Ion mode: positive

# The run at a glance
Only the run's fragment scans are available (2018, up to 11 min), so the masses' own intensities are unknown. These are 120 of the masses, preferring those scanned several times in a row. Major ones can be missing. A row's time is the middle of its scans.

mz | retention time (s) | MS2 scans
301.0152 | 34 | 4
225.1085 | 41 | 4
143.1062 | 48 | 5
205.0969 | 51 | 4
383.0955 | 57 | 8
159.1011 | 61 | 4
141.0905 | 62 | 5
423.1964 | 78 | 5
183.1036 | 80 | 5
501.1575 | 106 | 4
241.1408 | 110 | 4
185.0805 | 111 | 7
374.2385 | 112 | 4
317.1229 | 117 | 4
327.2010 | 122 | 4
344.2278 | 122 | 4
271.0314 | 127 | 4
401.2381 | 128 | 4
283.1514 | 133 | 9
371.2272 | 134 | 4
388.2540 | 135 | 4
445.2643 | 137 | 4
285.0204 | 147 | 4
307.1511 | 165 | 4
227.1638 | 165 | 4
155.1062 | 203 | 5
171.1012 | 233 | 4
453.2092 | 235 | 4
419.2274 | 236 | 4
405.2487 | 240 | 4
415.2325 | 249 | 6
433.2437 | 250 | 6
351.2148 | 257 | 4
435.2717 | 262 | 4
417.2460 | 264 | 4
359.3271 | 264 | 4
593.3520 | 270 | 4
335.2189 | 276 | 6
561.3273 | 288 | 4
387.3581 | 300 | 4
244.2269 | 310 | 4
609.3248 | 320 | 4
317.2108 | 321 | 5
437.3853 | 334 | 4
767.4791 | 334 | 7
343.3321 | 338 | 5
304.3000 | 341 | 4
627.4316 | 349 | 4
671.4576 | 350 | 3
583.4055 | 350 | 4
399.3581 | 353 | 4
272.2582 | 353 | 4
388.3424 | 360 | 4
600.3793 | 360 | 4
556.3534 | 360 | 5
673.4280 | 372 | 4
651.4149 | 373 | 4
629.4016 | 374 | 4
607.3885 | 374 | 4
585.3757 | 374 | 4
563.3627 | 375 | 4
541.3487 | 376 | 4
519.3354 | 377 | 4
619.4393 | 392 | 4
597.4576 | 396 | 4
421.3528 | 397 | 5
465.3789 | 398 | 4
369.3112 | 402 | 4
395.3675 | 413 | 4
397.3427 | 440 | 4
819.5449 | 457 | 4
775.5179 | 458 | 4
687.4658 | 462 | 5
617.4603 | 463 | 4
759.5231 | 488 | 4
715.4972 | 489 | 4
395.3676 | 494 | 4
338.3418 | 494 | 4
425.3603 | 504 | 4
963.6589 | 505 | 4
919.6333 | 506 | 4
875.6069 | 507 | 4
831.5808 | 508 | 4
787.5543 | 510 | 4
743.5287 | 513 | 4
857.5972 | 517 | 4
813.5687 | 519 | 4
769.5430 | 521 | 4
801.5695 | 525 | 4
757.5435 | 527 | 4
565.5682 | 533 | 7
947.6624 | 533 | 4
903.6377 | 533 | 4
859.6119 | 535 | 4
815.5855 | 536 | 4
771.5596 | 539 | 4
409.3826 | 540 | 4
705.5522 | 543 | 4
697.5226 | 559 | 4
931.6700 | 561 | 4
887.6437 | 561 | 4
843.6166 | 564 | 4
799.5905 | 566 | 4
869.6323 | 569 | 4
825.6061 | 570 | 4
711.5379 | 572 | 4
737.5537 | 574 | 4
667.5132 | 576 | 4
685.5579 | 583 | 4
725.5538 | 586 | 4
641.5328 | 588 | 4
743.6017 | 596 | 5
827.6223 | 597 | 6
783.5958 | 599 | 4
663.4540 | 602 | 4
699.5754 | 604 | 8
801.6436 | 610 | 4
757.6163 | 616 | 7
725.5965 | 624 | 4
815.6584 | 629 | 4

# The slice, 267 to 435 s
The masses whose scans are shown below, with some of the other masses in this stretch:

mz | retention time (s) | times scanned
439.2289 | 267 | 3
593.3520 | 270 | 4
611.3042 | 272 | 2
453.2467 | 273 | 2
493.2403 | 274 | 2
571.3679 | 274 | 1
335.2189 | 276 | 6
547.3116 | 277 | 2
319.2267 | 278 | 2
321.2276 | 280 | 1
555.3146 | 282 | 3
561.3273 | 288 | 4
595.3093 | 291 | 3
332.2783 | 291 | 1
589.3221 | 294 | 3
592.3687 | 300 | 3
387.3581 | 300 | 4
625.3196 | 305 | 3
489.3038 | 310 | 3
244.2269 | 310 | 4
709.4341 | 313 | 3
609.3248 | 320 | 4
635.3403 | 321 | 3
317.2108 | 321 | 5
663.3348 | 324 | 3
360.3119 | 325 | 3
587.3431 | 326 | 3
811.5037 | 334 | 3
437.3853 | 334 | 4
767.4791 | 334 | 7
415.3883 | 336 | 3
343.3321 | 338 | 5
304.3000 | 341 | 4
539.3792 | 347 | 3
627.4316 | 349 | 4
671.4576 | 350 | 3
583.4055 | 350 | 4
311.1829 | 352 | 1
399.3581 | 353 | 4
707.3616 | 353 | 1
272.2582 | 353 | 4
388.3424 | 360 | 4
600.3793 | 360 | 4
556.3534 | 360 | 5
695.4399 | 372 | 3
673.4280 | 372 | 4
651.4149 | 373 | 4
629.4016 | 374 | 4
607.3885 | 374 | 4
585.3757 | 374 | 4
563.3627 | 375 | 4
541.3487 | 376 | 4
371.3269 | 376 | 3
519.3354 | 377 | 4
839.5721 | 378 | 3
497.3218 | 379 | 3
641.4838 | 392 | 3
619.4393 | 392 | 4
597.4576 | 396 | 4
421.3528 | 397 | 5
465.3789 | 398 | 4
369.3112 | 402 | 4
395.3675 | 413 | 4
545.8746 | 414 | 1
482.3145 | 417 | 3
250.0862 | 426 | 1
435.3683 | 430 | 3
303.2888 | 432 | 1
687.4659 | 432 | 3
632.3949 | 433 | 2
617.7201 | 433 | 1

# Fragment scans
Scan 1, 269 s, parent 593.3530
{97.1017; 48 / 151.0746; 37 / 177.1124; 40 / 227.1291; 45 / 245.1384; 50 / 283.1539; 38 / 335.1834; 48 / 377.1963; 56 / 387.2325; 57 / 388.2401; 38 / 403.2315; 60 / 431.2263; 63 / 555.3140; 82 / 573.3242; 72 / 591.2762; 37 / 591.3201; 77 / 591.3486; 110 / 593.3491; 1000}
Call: Formula: undetermined. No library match.

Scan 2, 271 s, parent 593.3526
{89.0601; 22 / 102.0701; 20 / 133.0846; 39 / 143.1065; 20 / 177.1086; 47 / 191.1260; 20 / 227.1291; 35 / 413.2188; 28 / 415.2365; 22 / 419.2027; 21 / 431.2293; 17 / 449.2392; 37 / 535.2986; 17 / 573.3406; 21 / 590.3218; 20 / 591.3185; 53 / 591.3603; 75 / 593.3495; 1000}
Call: Small ions: 143.1065 C8H15O2+, 89.0601 C4H9O2+. Often a marker: 89.0601 (polyethylene glycol unit); isomers are possible. Formula: undetermined. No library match.

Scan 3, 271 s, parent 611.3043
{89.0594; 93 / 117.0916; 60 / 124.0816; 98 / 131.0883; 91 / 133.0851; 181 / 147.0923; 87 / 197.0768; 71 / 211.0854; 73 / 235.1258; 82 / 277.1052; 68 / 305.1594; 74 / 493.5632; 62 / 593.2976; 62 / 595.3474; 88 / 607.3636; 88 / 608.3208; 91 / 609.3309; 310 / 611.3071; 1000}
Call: Small ions: 89.0594 C4H9O2+. Often a marker: 89.0594 (polyethylene glycol unit); isomers are possible. Formula: undetermined. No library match.

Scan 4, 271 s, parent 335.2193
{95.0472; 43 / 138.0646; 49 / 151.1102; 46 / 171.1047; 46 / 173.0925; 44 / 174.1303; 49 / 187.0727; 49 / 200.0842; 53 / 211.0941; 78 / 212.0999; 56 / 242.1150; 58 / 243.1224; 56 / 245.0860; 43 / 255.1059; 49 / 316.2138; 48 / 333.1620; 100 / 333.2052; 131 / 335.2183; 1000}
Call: Best ion formula, uncertain: C18H32NaO4+. This scan alone may not settle the call.

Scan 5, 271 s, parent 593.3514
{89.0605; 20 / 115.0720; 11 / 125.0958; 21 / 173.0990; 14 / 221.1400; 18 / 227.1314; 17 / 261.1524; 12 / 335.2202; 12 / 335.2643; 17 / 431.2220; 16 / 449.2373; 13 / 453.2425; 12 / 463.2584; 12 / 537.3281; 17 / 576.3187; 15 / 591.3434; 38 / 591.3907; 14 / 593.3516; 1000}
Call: Small ions: 125.0958 C8H13O+. Formula: undetermined. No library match.

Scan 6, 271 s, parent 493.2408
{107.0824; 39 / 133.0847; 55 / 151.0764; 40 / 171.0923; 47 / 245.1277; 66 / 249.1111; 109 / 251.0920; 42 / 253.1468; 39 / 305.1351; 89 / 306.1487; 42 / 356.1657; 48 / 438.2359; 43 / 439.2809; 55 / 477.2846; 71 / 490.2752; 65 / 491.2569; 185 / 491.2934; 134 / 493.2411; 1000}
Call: Best ion formula, uncertain: C24H38NaO9+. Another ion of the same compound would help confirm this.

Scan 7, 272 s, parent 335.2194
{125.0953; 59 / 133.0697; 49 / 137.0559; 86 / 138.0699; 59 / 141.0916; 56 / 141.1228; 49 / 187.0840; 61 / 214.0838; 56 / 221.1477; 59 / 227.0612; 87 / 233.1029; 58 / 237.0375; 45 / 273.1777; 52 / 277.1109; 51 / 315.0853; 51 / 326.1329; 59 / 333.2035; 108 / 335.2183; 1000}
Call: Best ion formula, uncertain: C18H32NaO4+. This scan alone may not settle the call.

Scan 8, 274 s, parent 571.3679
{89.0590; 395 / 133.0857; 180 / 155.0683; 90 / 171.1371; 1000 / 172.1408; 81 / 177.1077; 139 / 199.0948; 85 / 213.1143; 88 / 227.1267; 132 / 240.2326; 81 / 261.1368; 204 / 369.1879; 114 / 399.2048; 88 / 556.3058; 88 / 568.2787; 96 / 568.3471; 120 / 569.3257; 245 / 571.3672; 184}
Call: Best ion formula, uncertain: C27H55O12+. (p = 0.59).
Peaks:
- 89.0590 C4H9O2+
- 133.0857 C6H13O3+
- 171.1371 C10H19O2+
- 227.1267 C12H19O4+
- 571.3672 C27H55O12+ (precursor)

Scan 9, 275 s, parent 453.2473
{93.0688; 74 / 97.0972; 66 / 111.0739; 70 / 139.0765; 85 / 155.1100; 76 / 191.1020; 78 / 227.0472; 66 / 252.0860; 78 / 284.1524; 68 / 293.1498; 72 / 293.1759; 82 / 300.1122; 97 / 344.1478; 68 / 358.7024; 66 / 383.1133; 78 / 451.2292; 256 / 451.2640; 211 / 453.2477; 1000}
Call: Small ions: 93.0688 C7H9+. Formula: undetermined. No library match.

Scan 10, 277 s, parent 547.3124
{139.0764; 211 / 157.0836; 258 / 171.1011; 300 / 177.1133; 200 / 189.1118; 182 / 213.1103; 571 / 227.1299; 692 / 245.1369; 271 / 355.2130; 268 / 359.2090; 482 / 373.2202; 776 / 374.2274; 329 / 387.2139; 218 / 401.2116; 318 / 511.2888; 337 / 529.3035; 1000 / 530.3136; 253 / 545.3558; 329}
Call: Losses from the precursor: 2 H2O to 511.2888. Small ions: 171.1011 C9H15O3+. Formula: undetermined. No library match.

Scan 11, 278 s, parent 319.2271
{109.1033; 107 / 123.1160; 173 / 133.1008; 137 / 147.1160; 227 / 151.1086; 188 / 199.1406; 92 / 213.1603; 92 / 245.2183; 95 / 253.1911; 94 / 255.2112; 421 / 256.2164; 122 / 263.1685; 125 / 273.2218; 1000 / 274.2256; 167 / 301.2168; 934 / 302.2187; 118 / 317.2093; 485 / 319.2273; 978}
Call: Ion formula C20H31O3+; adduct and structure open. This scan alone may not settle the call.

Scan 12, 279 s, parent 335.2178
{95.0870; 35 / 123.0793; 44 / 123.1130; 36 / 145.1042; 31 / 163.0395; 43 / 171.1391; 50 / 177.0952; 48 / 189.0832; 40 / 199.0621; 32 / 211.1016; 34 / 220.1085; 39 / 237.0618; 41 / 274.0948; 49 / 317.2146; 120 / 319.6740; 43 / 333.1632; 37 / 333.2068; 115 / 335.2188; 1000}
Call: Best ion formula, uncertain: C18H32NaO4+. This scan alone may not settle the call.

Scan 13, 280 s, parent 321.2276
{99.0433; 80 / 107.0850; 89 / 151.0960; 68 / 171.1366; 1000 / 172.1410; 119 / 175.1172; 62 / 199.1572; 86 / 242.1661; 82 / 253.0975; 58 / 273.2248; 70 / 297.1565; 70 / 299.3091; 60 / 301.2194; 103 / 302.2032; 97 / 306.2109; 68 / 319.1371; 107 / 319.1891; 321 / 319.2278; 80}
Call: C16H33O6+; most likely C16H32O6 as [M+H]+. No structure assigned. (p = 0.79).
Peaks:
- 99.0433 C5H7O2+
- 107.0850 C8H11+
- 151.0960 C6H15O4+
- 171.1366 C10H19O2+
Possible structures for C16H32O6 [M+H]+ (probability):
- 32% 2-[2-[2-(2-hydroxyethoxy)ethoxy]ethoxy]ethyl octanoate, CCCCCCCC(=O)OCCOCCOCCOCCO
- 7% CCCCC(CC)C(=O)OCCOCCOCCOCCO
- 61% other

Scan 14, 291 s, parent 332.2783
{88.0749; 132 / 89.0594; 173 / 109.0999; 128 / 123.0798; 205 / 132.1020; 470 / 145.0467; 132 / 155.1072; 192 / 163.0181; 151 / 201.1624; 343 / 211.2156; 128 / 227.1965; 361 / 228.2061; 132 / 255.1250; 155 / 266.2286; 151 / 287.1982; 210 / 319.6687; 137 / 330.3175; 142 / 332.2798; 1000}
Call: Small ions: 132.1020 C6H14NO2+, 89.0594 C4H9O2+, 88.0749 C4H10NO+. Often a marker: 89.0594 (polyethylene glycol unit); isomers are possible. Formula: undetermined. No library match.

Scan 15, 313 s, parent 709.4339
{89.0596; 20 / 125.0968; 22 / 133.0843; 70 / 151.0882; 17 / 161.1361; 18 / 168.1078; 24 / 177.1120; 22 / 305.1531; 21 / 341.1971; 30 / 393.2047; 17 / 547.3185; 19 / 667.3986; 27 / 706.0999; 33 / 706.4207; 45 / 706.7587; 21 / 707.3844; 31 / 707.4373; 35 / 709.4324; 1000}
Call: Small ions: 89.0596 C4H9O2+. Often a marker: 89.0596 (polyethylene glycol unit); isomers are possible. Formula: undetermined. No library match.

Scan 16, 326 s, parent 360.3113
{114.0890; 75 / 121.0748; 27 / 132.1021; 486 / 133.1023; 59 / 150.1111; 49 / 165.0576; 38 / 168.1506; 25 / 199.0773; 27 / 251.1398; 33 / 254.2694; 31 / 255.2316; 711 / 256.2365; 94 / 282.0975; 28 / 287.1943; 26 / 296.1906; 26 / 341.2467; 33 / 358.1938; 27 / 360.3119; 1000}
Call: Small ions: 132.1021 C6H14NO2+. Formula candidates: C20H42NO4+ 0.30. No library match.

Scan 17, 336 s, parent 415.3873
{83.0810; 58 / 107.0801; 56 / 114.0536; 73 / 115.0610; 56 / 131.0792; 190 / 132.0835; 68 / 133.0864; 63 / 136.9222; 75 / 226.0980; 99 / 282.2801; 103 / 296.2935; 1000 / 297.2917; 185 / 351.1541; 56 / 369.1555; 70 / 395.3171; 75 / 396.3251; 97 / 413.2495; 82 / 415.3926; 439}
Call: Best ion formula, uncertain: C24H51N2O3+. This scan alone may not settle the call. (p = 0.67).
Peaks:
- 107.0801 C3H11N2O2+
- 114.0536 C5H8NO2+
- 296.2935 C19H38NO+
- 415.3926 C24H51N2O3+ (precursor)
Possible structures for C24H51N2O3 [M]+ (probability):
- 43% CCCCCCCCCCCCCCCC(=O)NCCC[N+](C)(C)CC(O)CO
- 57% other

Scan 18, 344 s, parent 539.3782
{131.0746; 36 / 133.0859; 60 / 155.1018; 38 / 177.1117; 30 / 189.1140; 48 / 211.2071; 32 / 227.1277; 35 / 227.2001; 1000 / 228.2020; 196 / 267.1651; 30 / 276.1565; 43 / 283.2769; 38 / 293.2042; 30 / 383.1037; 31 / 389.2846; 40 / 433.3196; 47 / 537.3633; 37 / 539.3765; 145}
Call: C27H55O10+; most likely C27H54O10 as [M+H]+. No structure assigned. (p = 0.71). Class: Glycerolipids. This scan alone may not settle the call.
Peaks:
- 133.0859 C6H13O3+
- 227.2001 C14H27O2+
- 539.3765 C27H55O10+ (precursor)

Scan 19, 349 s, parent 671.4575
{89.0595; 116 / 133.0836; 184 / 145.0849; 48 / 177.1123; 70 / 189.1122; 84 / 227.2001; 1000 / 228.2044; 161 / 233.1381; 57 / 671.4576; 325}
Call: Best ion formula, uncertain: C33H67O13+. (p = 0.50).
Peaks:
- 89.0595 C4H9O2+
- 145.0849 C7H13O3+
- 177.1123 C8H17O4+
- 189.1122 C9H17O4+
- 227.2001 C14H27O2+
- 233.1381 C11H21O5+
- 671.4576 C33H67O13+ (precursor)

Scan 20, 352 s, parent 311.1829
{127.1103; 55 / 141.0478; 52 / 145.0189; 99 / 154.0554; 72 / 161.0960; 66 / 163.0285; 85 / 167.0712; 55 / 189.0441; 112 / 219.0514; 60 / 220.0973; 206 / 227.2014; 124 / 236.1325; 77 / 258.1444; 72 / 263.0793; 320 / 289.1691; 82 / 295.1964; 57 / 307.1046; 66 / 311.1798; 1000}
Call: Formula: undetermined. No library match.

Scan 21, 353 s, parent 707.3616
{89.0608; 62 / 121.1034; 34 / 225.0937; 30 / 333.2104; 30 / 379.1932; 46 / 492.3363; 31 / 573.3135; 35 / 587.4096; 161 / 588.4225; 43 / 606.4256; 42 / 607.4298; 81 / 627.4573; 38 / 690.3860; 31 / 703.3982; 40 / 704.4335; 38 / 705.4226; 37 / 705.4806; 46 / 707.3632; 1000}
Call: Formula: undetermined. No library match.

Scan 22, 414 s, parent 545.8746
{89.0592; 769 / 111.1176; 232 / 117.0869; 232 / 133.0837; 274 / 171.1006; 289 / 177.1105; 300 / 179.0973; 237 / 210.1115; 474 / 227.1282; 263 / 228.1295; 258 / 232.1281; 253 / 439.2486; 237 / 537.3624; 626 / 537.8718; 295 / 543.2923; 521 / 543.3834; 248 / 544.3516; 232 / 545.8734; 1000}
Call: Small ions: 89.0592 C4H9O2+. Often a marker: 89.0592 (polyethylene glycol unit); isomers are possible. Formula: undetermined. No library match.

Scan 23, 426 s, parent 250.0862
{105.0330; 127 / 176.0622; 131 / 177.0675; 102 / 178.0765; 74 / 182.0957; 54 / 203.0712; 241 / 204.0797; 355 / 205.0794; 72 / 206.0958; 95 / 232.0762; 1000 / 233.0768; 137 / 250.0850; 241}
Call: Ion formula C16H12NO2+; adduct and structure open. This scan alone may not settle the call.

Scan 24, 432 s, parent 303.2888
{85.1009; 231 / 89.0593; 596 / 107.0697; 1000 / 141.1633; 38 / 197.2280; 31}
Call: Tentatively 2-(2-tetradecoxyethoxy)ethanol, CCCCCCCCCCCCCCOCCOCCO or a related isomer (C18H38O3, [M+H]+). (p = 0.52).
Peaks:
- 85.1009 C6H13+
- 107.0697 C4H11O3+

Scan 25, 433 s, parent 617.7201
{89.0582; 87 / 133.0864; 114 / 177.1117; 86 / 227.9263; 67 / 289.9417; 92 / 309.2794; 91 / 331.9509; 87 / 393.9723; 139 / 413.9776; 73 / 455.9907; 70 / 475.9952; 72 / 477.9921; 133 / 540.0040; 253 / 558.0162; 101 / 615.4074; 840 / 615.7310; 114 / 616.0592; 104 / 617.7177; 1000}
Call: Likely inorganic or metal-containing ion. (p = 0.80)

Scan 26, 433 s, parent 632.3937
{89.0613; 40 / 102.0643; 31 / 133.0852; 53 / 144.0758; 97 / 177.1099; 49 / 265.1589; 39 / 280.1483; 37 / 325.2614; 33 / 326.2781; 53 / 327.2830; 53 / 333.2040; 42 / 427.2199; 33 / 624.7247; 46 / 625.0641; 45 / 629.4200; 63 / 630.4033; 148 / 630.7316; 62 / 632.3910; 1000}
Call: Small ions: 144.0758 C5H10N3O2+. Formula: undetermined. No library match.

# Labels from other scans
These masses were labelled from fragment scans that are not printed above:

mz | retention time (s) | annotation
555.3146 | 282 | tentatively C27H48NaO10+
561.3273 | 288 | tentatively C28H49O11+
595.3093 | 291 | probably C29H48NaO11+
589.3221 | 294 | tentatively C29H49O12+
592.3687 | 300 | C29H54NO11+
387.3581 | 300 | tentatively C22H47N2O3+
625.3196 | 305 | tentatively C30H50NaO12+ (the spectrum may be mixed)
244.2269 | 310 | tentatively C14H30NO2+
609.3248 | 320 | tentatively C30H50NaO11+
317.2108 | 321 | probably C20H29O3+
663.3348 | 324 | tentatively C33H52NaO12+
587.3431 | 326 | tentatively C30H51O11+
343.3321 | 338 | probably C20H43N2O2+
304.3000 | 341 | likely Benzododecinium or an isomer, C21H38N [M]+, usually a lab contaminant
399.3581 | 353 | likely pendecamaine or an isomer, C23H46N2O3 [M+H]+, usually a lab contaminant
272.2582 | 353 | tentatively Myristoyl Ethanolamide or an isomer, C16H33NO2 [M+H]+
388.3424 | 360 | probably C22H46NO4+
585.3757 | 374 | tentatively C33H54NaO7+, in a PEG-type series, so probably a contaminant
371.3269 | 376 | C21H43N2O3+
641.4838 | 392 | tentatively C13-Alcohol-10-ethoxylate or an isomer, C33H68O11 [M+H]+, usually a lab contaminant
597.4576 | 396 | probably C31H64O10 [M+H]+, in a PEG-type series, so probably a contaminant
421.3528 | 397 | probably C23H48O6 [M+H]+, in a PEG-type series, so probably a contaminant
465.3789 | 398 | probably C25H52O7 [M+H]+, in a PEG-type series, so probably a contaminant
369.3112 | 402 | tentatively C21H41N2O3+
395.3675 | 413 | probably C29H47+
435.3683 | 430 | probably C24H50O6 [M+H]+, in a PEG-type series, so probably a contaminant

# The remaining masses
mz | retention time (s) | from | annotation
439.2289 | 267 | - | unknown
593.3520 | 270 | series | probably an ethoxylated polymer, in a series with steps of C2H4O
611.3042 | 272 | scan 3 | unknown
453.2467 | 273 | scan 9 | unknown
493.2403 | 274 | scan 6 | tentatively C24H38NaO9+
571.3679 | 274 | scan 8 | tentatively C27H55O12+
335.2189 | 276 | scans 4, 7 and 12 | tentatively C18H32NaO4+
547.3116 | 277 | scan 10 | unknown
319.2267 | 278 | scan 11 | probably C20H31O3+
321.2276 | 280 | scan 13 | probably C16H32O6 [M+H]+
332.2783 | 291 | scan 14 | unknown
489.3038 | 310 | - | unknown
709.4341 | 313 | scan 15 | unknown
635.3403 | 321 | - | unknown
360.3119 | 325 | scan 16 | unknown
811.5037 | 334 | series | probably an ethoxylated polymer, in a series with steps of C2H4O
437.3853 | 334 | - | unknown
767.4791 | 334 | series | probably an ethoxylated polymer, in a series with steps of C2H4O
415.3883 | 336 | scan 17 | tentatively C24H51N2O3+
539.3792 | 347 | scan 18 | probably C27H54O10 [M+H]+
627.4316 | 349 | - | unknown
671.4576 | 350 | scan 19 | tentatively C33H67O13+
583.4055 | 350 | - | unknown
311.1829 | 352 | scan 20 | unknown
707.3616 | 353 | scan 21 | unknown
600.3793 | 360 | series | probably an ethoxylated polymer, in a series with steps of C2H4O
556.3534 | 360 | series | probably an ethoxylated polymer, in a series with steps of C2H4O
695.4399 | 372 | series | probably an ethoxylated polymer, in a series with steps of C2H4O
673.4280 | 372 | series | probably an ethoxylated polymer, in a series with steps of C2H4O
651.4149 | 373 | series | probably an ethoxylated polymer, in a series with steps of C2H4O
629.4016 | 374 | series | probably an ethoxylated polymer, in a series with steps of C2H4O
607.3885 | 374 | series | probably an ethoxylated polymer, in a series with steps of C2H4O
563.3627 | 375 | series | probably an ethoxylated polymer, in a series with steps of C2H4O
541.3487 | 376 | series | probably an ethoxylated polymer, in a series with steps of C2H4O
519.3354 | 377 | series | probably an ethoxylated polymer, in a series with steps of C2H4O
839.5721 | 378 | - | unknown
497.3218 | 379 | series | probably an ethoxylated polymer, in a series with steps of C2H4O
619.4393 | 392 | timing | probably [M+Na]+ of the molecule that gives 597.4576 (C31H64O10), in a PEG-type series, so probably a contaminant
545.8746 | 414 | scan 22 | unknown
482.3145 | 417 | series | probably an ethoxylated polymer, in a series with steps of C2H4O
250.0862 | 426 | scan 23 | probably C16H12NO2+
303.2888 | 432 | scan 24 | tentatively 2-(2-tetradecoxyethoxy)ethanol or an isomer, C18H38O3 [M+H]+, usually a lab contaminant
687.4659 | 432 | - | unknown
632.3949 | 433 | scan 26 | unknown
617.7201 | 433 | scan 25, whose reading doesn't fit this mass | unknown

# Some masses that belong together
- At 396 s, 2 masses probably come from one molecule, C31H64O10, in a PEG-type series, so probably a contaminant: 597.4576 [M+H]+ and 619.4393 [M+Na]+.